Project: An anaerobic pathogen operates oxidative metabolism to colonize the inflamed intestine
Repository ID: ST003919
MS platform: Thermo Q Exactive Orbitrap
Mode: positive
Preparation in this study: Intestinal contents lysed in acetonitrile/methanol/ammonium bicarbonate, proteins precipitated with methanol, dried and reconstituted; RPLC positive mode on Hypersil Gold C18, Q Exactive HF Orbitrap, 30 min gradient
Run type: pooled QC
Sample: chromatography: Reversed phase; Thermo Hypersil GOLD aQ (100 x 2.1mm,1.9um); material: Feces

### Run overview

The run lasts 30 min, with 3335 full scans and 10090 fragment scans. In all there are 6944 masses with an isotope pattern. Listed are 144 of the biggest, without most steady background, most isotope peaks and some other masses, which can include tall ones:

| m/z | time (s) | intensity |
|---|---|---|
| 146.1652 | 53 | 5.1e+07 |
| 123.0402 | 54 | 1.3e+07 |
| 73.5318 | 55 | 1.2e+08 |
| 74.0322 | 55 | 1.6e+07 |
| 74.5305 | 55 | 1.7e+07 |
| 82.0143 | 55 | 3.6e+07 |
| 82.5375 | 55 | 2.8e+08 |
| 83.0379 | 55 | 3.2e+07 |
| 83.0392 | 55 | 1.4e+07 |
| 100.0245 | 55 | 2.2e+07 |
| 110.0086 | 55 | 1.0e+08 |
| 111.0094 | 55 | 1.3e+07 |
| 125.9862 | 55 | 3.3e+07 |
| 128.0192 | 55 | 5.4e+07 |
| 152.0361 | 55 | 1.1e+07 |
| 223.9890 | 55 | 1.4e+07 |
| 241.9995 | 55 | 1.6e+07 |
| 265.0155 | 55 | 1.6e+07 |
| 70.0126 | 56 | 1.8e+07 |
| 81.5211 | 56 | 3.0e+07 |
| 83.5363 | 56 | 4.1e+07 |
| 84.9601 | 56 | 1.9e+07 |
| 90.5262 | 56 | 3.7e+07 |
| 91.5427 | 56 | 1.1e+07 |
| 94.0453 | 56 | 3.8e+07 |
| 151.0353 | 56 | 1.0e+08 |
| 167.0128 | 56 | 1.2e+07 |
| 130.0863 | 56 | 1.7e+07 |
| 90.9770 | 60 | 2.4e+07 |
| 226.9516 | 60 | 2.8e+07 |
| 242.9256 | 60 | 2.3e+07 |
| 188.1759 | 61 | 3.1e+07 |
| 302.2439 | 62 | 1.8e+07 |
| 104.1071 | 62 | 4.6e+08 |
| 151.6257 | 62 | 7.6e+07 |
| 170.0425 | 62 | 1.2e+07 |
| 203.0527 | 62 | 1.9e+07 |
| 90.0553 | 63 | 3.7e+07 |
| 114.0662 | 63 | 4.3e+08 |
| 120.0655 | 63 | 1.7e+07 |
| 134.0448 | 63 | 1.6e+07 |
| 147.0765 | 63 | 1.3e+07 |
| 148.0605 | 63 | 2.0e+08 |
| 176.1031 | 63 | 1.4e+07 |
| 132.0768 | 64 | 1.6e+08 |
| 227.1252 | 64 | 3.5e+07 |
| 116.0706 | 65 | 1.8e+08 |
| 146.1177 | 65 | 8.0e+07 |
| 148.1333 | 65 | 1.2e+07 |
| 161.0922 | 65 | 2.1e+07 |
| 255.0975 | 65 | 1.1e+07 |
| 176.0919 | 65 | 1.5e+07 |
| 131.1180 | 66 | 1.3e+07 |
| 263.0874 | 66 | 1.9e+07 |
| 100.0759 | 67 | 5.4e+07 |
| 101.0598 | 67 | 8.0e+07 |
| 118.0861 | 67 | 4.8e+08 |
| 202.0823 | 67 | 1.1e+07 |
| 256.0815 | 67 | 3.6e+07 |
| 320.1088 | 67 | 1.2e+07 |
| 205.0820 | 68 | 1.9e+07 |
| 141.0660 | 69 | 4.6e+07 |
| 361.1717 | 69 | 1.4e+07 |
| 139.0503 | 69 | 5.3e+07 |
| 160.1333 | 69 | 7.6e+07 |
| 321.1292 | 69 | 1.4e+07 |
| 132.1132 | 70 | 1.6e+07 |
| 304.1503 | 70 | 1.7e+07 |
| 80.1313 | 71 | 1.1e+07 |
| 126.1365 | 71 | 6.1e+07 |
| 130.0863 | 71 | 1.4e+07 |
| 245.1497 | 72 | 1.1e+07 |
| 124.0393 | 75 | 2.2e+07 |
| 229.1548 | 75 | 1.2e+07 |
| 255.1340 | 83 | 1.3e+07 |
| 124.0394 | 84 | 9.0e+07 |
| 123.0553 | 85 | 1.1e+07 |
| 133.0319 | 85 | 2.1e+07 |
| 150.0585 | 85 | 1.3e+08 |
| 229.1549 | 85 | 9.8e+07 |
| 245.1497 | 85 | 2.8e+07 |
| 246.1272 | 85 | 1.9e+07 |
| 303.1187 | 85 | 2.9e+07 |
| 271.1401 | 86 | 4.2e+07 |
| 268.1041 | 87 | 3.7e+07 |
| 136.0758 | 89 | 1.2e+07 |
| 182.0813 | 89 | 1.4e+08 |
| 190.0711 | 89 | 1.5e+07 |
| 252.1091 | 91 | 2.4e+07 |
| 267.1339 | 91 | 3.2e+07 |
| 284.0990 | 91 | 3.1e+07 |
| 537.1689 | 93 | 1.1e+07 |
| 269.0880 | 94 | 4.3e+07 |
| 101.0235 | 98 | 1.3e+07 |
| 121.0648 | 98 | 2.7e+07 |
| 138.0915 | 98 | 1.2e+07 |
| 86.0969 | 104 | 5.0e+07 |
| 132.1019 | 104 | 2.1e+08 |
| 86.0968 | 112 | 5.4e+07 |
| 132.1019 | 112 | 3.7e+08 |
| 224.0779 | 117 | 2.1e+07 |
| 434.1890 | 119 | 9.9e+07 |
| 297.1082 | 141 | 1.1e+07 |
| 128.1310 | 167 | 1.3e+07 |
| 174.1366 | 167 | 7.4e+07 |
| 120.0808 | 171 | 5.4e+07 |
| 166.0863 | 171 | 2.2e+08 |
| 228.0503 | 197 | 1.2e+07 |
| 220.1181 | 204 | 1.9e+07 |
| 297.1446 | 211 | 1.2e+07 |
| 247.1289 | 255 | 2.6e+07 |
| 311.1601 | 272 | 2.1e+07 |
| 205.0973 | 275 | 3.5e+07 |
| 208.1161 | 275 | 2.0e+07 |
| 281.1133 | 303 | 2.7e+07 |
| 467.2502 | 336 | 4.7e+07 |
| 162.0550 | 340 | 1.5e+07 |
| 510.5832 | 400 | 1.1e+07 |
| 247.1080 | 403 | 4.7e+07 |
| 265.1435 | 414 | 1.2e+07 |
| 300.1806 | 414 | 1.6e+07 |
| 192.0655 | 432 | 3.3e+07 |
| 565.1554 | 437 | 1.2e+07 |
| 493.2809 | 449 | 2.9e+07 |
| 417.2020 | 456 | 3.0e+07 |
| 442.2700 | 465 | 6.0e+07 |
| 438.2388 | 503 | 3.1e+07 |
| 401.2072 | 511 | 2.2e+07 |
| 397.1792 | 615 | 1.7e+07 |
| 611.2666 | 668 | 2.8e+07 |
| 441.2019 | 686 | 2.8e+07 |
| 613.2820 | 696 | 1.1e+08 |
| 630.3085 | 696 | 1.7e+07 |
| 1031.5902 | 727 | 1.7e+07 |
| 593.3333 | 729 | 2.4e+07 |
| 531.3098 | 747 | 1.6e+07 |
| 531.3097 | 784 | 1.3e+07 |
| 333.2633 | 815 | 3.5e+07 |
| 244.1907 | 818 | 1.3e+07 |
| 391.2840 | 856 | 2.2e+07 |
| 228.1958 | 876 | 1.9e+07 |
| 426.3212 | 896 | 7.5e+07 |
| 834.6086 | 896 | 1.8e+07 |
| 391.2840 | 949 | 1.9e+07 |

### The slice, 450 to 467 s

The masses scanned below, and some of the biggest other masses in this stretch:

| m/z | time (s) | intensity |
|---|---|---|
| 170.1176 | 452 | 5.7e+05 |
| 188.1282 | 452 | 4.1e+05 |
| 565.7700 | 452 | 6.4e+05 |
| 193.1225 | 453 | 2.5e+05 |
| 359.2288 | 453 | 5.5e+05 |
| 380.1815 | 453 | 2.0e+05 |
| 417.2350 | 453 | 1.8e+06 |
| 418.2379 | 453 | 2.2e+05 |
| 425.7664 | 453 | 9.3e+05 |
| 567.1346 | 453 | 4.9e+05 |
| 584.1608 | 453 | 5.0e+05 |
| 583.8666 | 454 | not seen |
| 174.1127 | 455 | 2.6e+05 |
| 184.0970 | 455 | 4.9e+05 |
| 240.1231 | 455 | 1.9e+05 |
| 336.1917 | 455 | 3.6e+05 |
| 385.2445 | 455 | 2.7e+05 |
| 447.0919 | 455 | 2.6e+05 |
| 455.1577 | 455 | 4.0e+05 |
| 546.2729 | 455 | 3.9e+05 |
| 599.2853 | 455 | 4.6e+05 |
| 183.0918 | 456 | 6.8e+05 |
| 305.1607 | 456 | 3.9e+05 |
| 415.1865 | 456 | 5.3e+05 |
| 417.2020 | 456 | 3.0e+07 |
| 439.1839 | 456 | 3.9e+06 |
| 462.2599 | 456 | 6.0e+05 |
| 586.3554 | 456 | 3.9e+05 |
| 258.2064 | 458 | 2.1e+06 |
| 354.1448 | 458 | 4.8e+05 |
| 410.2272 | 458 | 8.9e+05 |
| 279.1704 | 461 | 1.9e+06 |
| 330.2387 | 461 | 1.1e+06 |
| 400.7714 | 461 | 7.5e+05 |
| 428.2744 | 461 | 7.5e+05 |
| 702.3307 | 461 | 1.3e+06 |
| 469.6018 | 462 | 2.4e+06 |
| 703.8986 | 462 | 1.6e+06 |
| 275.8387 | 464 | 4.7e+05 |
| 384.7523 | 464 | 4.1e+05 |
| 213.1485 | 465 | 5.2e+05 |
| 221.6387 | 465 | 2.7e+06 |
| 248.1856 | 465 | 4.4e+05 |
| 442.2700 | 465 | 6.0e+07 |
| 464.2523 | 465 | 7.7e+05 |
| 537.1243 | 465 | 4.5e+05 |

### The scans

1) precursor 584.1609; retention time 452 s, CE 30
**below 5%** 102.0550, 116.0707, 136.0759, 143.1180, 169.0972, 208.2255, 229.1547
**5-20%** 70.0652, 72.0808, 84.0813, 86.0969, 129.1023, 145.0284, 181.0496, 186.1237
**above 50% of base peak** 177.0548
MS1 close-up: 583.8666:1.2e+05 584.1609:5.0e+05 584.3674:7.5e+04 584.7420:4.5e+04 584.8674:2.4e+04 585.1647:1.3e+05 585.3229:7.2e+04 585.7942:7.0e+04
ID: Tentative composition C25H30NO15+.
Peaks:
- 145.0284 C9H5O2+
- 177.0548 C10H9O3+
- 181.0496 C9H9O4+
Ranked candidates for C25H26O15 [M+NH4]+:
- COc1cc(C=CC(=O)OC(C(=O)O)C(O)C(O)C(OC(=O)c2cc(OC)c(O)c(OC)c2)C(=O)O)ccc1O (in silico), p=9%
- COc1cc(C=CC(=O)OC(C(O)C(=O)O)C(O)C(OC(=O)c2cc(OC)c(O)c(OC)c2)C(=O)O)ccc1O (in silico), p=4%
- none of these, p=87%

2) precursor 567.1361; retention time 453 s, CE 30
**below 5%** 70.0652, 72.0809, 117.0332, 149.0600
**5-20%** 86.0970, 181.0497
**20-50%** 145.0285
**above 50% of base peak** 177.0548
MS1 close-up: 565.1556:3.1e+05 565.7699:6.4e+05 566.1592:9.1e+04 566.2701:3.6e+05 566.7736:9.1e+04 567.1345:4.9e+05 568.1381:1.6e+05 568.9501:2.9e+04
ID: Tentative composition C25H27O15+.
Peaks:
- 145.0285 C9H5O2+
- 177.0548 C10H9O3+
- 181.0497 C9H9O4+
Ranked candidates for C25H26O15 [M+H]+:
- COc1cc(C=CC(=O)OC(C(=O)O)C(O)C(O)C(OC(=O)c2cc(OC)c(O)c(OC)c2)C(=O)O)ccc1O (in silico), p=13%
- none of these, p=87%

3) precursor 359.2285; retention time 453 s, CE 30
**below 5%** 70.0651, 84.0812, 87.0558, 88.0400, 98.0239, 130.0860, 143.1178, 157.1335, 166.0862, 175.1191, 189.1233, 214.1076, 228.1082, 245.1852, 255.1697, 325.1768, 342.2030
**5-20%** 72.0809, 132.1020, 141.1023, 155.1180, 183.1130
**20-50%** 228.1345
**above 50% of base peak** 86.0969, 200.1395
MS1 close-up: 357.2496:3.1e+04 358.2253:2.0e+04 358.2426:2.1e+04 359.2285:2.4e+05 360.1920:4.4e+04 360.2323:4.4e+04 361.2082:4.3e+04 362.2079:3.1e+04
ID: Tentatively Asn-Leu-Ile, CCC(C)C(NC(=O)C(CC(C)C)NC(=O)C(N)CC(N)=O)C(=O)O or a related isomer (C16H30N4O5, [M+H]+).
Peaks:
- 70.0651 C4H8N+
- 72.0809 C4H10N+
- 86.0969 C5H12N+
- 132.1020 C6H14NO2+
- 141.1023 C7H13N2O+
- 155.1180 C8H15N2O+
- 183.1130 C9H15N2O2+
- 200.1395 C9H18N3O2+
- 228.1345 C10H18N3O3+

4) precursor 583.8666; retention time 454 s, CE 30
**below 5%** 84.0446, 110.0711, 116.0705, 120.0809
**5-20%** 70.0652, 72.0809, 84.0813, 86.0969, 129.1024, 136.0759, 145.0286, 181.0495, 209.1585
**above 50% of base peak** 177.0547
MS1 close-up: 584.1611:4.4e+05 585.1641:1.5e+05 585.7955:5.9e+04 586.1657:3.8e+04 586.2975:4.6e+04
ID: Small ions: 136.0759 C8H10NO+, 129.1024 C6H13N2O+, 86.0969 C5H12N+, 84.0813 C5H10N+, 72.0809 C4H10N+, 70.0652 C4H8N+. No formula scored well. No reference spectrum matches.

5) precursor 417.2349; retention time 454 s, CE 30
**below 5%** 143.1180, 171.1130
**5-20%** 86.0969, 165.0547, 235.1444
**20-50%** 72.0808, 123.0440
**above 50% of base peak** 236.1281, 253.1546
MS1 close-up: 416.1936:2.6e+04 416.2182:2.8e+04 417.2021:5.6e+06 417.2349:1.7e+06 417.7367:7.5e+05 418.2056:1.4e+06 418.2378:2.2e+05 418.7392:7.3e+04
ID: Tentative formulas, best first: C18H33N4O7+ 0.52. Top candidate: [M+H]+ of C18H32N4O7. Under C18H33N4O7+: assigned ions: 253.1546 C13H21N2O3+, 236.1281 C13H18NO3+, 235.1444 C13H19N2O2+, 165.0547 C9H9O3+, 123.0440 C7H7O2+, 86.0969 C5H12N+, 72.0808 C4H10N+. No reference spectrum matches. The spectrum may be mixed.

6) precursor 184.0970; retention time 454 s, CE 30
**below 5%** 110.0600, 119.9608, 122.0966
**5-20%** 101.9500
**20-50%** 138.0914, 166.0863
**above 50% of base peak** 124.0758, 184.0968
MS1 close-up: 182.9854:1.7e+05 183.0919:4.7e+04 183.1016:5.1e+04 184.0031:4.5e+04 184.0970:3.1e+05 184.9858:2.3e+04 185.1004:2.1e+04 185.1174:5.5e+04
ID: C9H14NO3+; most likely C9H13NO3 as [M+H]+. No structure assigned.
Peaks:
- 124.0758 C7H10NO+ loss of C2H4O2
- 138.0914 C8H12NO+ loss of CH2O2
- 166.0863 C9H12NO2+ loss of H2O
- 184.0968 C9H14NO3+ precursor
Ranked candidates for C9H13NO3 [M+H]+:
- CC1(C)OC(=O)C2C(=O)NCCC21, p=7%
- O=C(O)CC12CCCN1C(=O)CC2 (in silico), p=4%
- none of these, p=89%

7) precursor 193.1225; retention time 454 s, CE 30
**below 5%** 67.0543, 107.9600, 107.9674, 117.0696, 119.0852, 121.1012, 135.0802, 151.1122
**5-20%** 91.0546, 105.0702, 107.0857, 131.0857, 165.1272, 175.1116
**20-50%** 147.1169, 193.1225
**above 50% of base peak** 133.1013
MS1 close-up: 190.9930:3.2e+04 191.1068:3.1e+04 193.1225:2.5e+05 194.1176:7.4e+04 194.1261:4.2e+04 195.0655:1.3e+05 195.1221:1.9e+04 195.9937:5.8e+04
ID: Composition C12H17O2+; not identified further.
Peaks:
- 91.0546 C7H7+
- 105.0702 C8H9+ loss of C4H8O2
- 107.0857 C8H11+ loss of C4H6O2
- 131.0857 C10H11+ loss of C2H6O2
- 133.1013 C10H13+ loss of C2H4O2
- 147.1169 C11H15+ loss of CH2O2
- 165.1272 C11H17O+ loss of CO
- 175.1116 C12H15O+ loss of H2O
- 193.1225 C12H17O2+ precursor

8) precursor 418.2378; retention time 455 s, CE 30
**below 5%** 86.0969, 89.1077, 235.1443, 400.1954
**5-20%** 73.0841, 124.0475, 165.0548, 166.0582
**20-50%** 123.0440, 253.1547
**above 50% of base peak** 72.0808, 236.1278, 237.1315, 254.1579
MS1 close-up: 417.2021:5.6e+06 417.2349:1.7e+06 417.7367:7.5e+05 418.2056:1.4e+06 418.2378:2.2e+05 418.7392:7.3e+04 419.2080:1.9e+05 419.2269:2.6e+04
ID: Tentative composition C27H32NO3+. The spectrum may be mixed.

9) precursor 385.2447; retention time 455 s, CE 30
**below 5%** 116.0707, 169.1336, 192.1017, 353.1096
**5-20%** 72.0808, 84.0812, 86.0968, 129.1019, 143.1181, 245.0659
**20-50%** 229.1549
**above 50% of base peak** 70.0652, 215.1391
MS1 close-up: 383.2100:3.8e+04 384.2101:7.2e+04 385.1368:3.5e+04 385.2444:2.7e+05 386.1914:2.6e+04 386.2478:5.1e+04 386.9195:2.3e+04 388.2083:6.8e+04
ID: C18H33N4O5+; most likely C18H32N4O5 as [M+H]+. No structure assigned.
Peaks:
- 70.0652 C4H8N+
- 72.0808 C4H10N+
- 84.0812 C5H10N+
- 86.0968 C5H12N+
- 129.1019 C6H13N2O+
- 143.1181 C7H15N2O+
- 215.1391 C10H19N2O3+
- 229.1549 C11H21N2O3+
Ranked candidates for C18H32N4O5 [M+H]+:
- CC(C)CC(NC(=O)C1CCCN1C(=O)CNC(=O)C(N)C(C)C)C(=O)O (in silico), p=4%
- CCC(C)C(NC(=O)C1CCCN1C(=O)CNC(=O)C(N)C(C)C)C(=O)O (in silico), p=4%
- CCC(C)C(NC(=O)C1CCCN1C(=O)C(NC(=O)CN)C(C)C)C(=O)O (in silico), p=3%
- none of these, p=89%

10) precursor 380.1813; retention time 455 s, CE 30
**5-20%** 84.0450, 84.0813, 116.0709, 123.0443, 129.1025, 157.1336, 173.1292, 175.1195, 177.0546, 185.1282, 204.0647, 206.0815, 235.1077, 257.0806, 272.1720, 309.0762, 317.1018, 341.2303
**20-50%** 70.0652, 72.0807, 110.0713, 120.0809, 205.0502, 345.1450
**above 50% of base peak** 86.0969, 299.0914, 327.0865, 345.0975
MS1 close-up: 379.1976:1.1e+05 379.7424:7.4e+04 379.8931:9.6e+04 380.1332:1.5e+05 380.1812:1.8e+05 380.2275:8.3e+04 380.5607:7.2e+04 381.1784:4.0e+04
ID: Composition C18H26N3O6+; not identified further. This scan alone may not settle the call. The spectrum may be mixed.
Peaks:
- 70.0652 C4H8N+
- 72.0807 C4H10N+
- 84.0450 C4H6NO+
- 84.0813 C5H10N+
- 86.0969 C5H12N+
- 110.0713 C5H8N3+
- 116.0709 C5H10NO2+
- 120.0809 C8H10N+
- 123.0443 C7H7O2+
- 129.1025 C6H13N2O+
- 157.1336 C8H17N2O+
- 173.1292 C8H17N2O2+
- 177.0546 C10H9O3+
- 185.1282 C9H17N2O2+
- 205.0502 C11H9O4+
- 206.0815 C11H12NO3+
- 235.1077 C12H15N2O3+
- 257.0806 C15H13O4+
- 345.1450 C18H21N2O5+ loss of H2O + NH3

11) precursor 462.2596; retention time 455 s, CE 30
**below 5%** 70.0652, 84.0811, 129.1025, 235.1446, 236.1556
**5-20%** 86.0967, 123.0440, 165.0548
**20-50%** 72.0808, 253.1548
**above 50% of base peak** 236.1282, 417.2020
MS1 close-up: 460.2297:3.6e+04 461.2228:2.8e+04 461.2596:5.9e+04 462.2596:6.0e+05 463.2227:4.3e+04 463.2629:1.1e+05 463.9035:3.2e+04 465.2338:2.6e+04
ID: Tentative composition C24H36N3O6+.
Peaks:
- 70.0652 C4H8N+
- 72.0808 C4H10N+
- 86.0967 C5H12N+
- 123.0440 C7H7O2+
- 165.0548 C9H9O3+
- 236.1282 C13H18NO3+
- 253.1548 C13H21N2O3+
- 417.2020 C22H29N2O6+ loss of C2H7N

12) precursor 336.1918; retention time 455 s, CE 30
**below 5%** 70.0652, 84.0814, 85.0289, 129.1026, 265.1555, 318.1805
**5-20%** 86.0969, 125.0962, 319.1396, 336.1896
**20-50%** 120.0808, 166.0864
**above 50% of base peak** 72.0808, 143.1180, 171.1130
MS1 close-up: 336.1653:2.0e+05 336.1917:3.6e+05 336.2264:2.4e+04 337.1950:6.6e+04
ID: Tentatively Ala-Val-Phe, CC(N)C(=O)NC(C(=O)NC(Cc1ccccc1)C(=O)O)C(C)C or a related isomer (C17H25N3O4, [M+H]+).
Peaks:
- 72.0808 C4H10N+
- 84.0814 C5H10N+
- 86.0969 C5H12N+
- 120.0808 C8H10N+
- 125.0962 C8H13O+
- 143.1180 C7H15N2O+
- 166.0864 C9H12NO2+
- 171.1130 C8H15N2O2+
- 336.1896 C17H26N3O4+ precursor
Ranked candidates for C17H25N3O4 [M+H]+:
- Ala-Val-Phe, CC(N)C(=O)NC(C(=O)NC(Cc1ccccc1)C(=O)O)C(C)C, p=25%
- Val-Ala-Phe, CC(NC(=O)C(N)C(C)C)C(=O)NC(Cc1ccccc1)C(=O)O, p=7%
- none of these, p=68%

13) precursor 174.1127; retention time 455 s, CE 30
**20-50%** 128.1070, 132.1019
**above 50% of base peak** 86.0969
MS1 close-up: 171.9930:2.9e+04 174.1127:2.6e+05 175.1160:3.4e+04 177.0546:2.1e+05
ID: Tentatively N-acetyl-l-leucine, CC(=O)NC(CC(C)C)C(=O)O or a related isomer (C8H15NO3, [M+H]+).
Peaks:
- 86.0969 C5H12N+ loss of C3H4O3
- 128.1070 C7H14NO+ loss of CH2O2
- 132.1019 C6H14NO2+ loss of C2H2O

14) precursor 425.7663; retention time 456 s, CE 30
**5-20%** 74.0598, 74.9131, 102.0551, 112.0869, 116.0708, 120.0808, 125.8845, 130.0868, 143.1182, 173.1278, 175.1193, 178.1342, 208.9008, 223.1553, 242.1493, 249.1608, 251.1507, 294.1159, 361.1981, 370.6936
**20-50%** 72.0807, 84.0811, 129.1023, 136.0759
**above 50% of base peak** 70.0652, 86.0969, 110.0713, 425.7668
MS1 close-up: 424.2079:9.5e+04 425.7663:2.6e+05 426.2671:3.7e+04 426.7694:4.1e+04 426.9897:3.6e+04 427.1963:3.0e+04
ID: Small ions: 143.1182 C7H15N2O+, 136.0759 C8H10NO+, 130.0868 C6H12NO2+, 129.1023 C6H13N2O+, 120.0808 C8H10N+, 116.0708 C5H10NO2+, 112.0869 C5H10N3+, 110.0713 C5H8N3+, 102.0551 C4H8NO2+, 86.0969 C5H12N+, 84.0811 C5H10N+, 74.0598 C3H8NO+, 72.0807 C4H10N+, 70.0652 C4H8N+. Possible markers: 136.0759 (tyrosine immonium), 120.0808 (phenylalanine immonium), 110.0713 (histidine immonium). No formula scored well. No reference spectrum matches.

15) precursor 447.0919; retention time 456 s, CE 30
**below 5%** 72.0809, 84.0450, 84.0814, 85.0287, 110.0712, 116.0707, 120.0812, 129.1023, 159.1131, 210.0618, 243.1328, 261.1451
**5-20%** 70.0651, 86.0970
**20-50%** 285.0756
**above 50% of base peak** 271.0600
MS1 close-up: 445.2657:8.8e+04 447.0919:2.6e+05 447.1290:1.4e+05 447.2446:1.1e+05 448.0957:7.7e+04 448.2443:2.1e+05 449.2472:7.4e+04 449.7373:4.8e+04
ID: Neutral losses: C6H8O6 to 271.0600. Small ions: 86.0970 C5H12N+, 70.0651 C4H8N+. No formula scored well. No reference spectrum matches.

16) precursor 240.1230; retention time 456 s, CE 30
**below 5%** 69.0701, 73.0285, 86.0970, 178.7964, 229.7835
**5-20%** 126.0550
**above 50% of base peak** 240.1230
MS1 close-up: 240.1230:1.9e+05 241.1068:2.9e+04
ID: Tentative composition C12H18NO4+.
Peaks:
- 69.0701 C5H9+
- 73.0285 C3H5O2+
- 86.0970 C5H12N+
- 126.0550 C6H8NO2+
- 240.1230 C12H18NO4+ precursor

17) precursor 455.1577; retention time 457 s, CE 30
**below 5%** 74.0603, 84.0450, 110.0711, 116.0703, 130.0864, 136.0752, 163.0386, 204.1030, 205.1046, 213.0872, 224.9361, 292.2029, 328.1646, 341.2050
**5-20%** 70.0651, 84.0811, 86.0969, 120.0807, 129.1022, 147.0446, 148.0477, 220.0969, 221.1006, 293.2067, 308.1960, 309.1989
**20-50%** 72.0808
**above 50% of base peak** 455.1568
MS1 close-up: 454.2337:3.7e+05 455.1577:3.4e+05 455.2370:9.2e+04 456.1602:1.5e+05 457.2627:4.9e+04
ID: C22H28KN2O6+; most likely C22H28N2O6 as [M+K]+. No structure assigned. Class: Phenols. This ion alone may not settle the call.
Peaks:
- 70.0651 C4H8N+
- 72.0808 C4H10N+
- 74.0603 C3H8NO+
- 84.0450 C4H6NO+
- 84.0811 C5H10N+
- 86.0969 C5H12N+
- 116.0703 C5H10NO2+
- 120.0807 C8H10N+
- 129.1022 C6H13N2O+
- 130.0864 C6H12NO2+
- 136.0752 C8H10NO+
- 147.0446 C9H7O2+
- 163.0386 C9H7O3+
- 204.1030 C12H14NO2+
- 213.0872 C9H13N2O4+
- 220.0969 C12H14NO3+
- 455.1568 C22H28KN2O6+ precursor

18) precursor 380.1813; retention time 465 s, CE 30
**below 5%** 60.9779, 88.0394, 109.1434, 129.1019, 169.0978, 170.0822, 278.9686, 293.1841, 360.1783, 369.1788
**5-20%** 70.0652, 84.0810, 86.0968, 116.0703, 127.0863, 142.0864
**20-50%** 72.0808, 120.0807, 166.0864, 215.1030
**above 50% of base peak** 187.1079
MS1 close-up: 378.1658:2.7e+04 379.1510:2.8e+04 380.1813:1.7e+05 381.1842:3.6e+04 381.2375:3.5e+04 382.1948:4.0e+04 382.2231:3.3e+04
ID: Tentatively Asp-Val-Phe, CC(C)C(NC(=O)C(N)CC(=O)O)C(=O)NC(Cc1ccccc1)C(=O)O or a related isomer (C18H25N3O6, [M+H]+). Class: Polypeptides.
Peaks:
- 70.0652 C4H8N+
- 72.0808 C4H10N+
- 84.0810 C5H10N+
- 86.0968 C5H12N+
- 116.0703 C5H10NO2+
- 120.0807 C8H10N+
- 127.0863 C6H11N2O+
- 142.0864 C7H12NO2+
- 166.0864 C9H12NO2+
- 187.1079 C8H15N2O3+
- 215.1030 C9H15N2O4+

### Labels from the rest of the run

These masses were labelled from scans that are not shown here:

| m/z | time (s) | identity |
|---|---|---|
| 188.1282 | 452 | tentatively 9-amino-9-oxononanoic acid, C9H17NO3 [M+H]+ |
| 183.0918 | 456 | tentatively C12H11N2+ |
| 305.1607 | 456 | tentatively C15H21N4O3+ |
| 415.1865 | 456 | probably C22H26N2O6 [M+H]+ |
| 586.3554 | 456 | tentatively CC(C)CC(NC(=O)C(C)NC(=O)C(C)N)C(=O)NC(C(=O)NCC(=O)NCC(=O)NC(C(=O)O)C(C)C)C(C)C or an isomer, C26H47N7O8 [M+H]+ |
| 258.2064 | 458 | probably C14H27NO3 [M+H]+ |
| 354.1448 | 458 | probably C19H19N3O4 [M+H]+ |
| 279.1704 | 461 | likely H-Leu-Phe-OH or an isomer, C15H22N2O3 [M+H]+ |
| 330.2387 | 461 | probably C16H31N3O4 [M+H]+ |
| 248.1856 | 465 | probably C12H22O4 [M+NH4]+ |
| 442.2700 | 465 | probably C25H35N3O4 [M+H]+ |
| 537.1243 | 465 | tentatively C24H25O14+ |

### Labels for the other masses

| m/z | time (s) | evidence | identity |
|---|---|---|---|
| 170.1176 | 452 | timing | probably [M+H-H2O]+ of the molecule that gives 188.1282 (tentatively 9-amino-9-oxononanoic acid) |
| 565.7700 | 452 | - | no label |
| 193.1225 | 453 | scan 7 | C12H17O2+ |
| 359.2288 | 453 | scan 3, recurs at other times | tentatively Asn-Leu-Ile or an isomer, C16H30N4O5 [M+H]+ (perhaps background, or a peak's tail) |
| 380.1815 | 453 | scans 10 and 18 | tentatively Asp-Val-Phe or an isomer, C18H25N3O6 [M+H]+ |
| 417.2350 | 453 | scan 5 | no label |
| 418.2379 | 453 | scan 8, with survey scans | probably an isotope peak of 417.2350, and not the ion that its scan alone suggests |
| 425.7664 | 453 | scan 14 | no label |
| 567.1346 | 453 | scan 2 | tentatively C25H27O15+ |
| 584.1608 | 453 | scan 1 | tentatively C25H30NO15+ |
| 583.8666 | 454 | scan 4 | no label |
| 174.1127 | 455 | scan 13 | tentatively N-acetyl-l-leucine or an isomer, C8H15NO3 [M+H]+ |
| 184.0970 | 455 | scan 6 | probably C9H13NO3 [M+H]+ |
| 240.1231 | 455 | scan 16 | tentatively C12H18NO4+ |
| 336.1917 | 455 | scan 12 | tentatively Ala-Val-Phe or an isomer, C17H25N3O4 [M+H]+ |
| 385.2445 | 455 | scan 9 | probably C18H32N4O5 [M+H]+ |
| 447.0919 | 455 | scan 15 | no label |
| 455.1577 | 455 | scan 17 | probably C22H28N2O6 [M+K]+ |
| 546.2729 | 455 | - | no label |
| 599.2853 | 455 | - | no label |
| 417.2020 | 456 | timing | probably [M+H]+ of the molecule that gives 455.1577 (C22H28N2O6) |
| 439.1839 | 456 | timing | probably [M+Na]+ of the molecule that gives 455.1577 (C22H28N2O6) |
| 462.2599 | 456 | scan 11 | tentatively C24H36N3O6+ |
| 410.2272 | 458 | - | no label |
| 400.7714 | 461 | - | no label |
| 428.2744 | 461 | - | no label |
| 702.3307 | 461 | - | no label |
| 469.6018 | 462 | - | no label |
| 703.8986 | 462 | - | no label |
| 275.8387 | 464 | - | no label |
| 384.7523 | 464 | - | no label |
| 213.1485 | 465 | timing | probably [M+H-H2O]+ of the molecule that gives 248.1856 (C12H22O4) |
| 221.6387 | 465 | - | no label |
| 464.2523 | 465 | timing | probably [M+Na]+ of the molecule that gives 442.2700 (C25H35N3O4) |

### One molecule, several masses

- At 452 s, 2 masses probably come from one molecule, tentatively 9-amino-9-oxononanoic acid (C9H17NO3): 188.1282 [M+H]+ and 170.1176 [M+H-H2O]+.
- At 455 s, 3 masses probably come from one molecule, C22H28N2O6: 455.1577 [M+K]+, 417.2020 [M+H]+ and 439.1839 [M+Na]+.
- At 465 s, 2 masses probably come from one molecule, C25H35N3O4: 442.2700 [M+H]+ and 464.2523 [M+Na]+.
- At 465 s, 2 masses probably come from one molecule, C12H22O4: 248.1856 [M+NH4]+ and 213.1485 [M+H-H2O]+.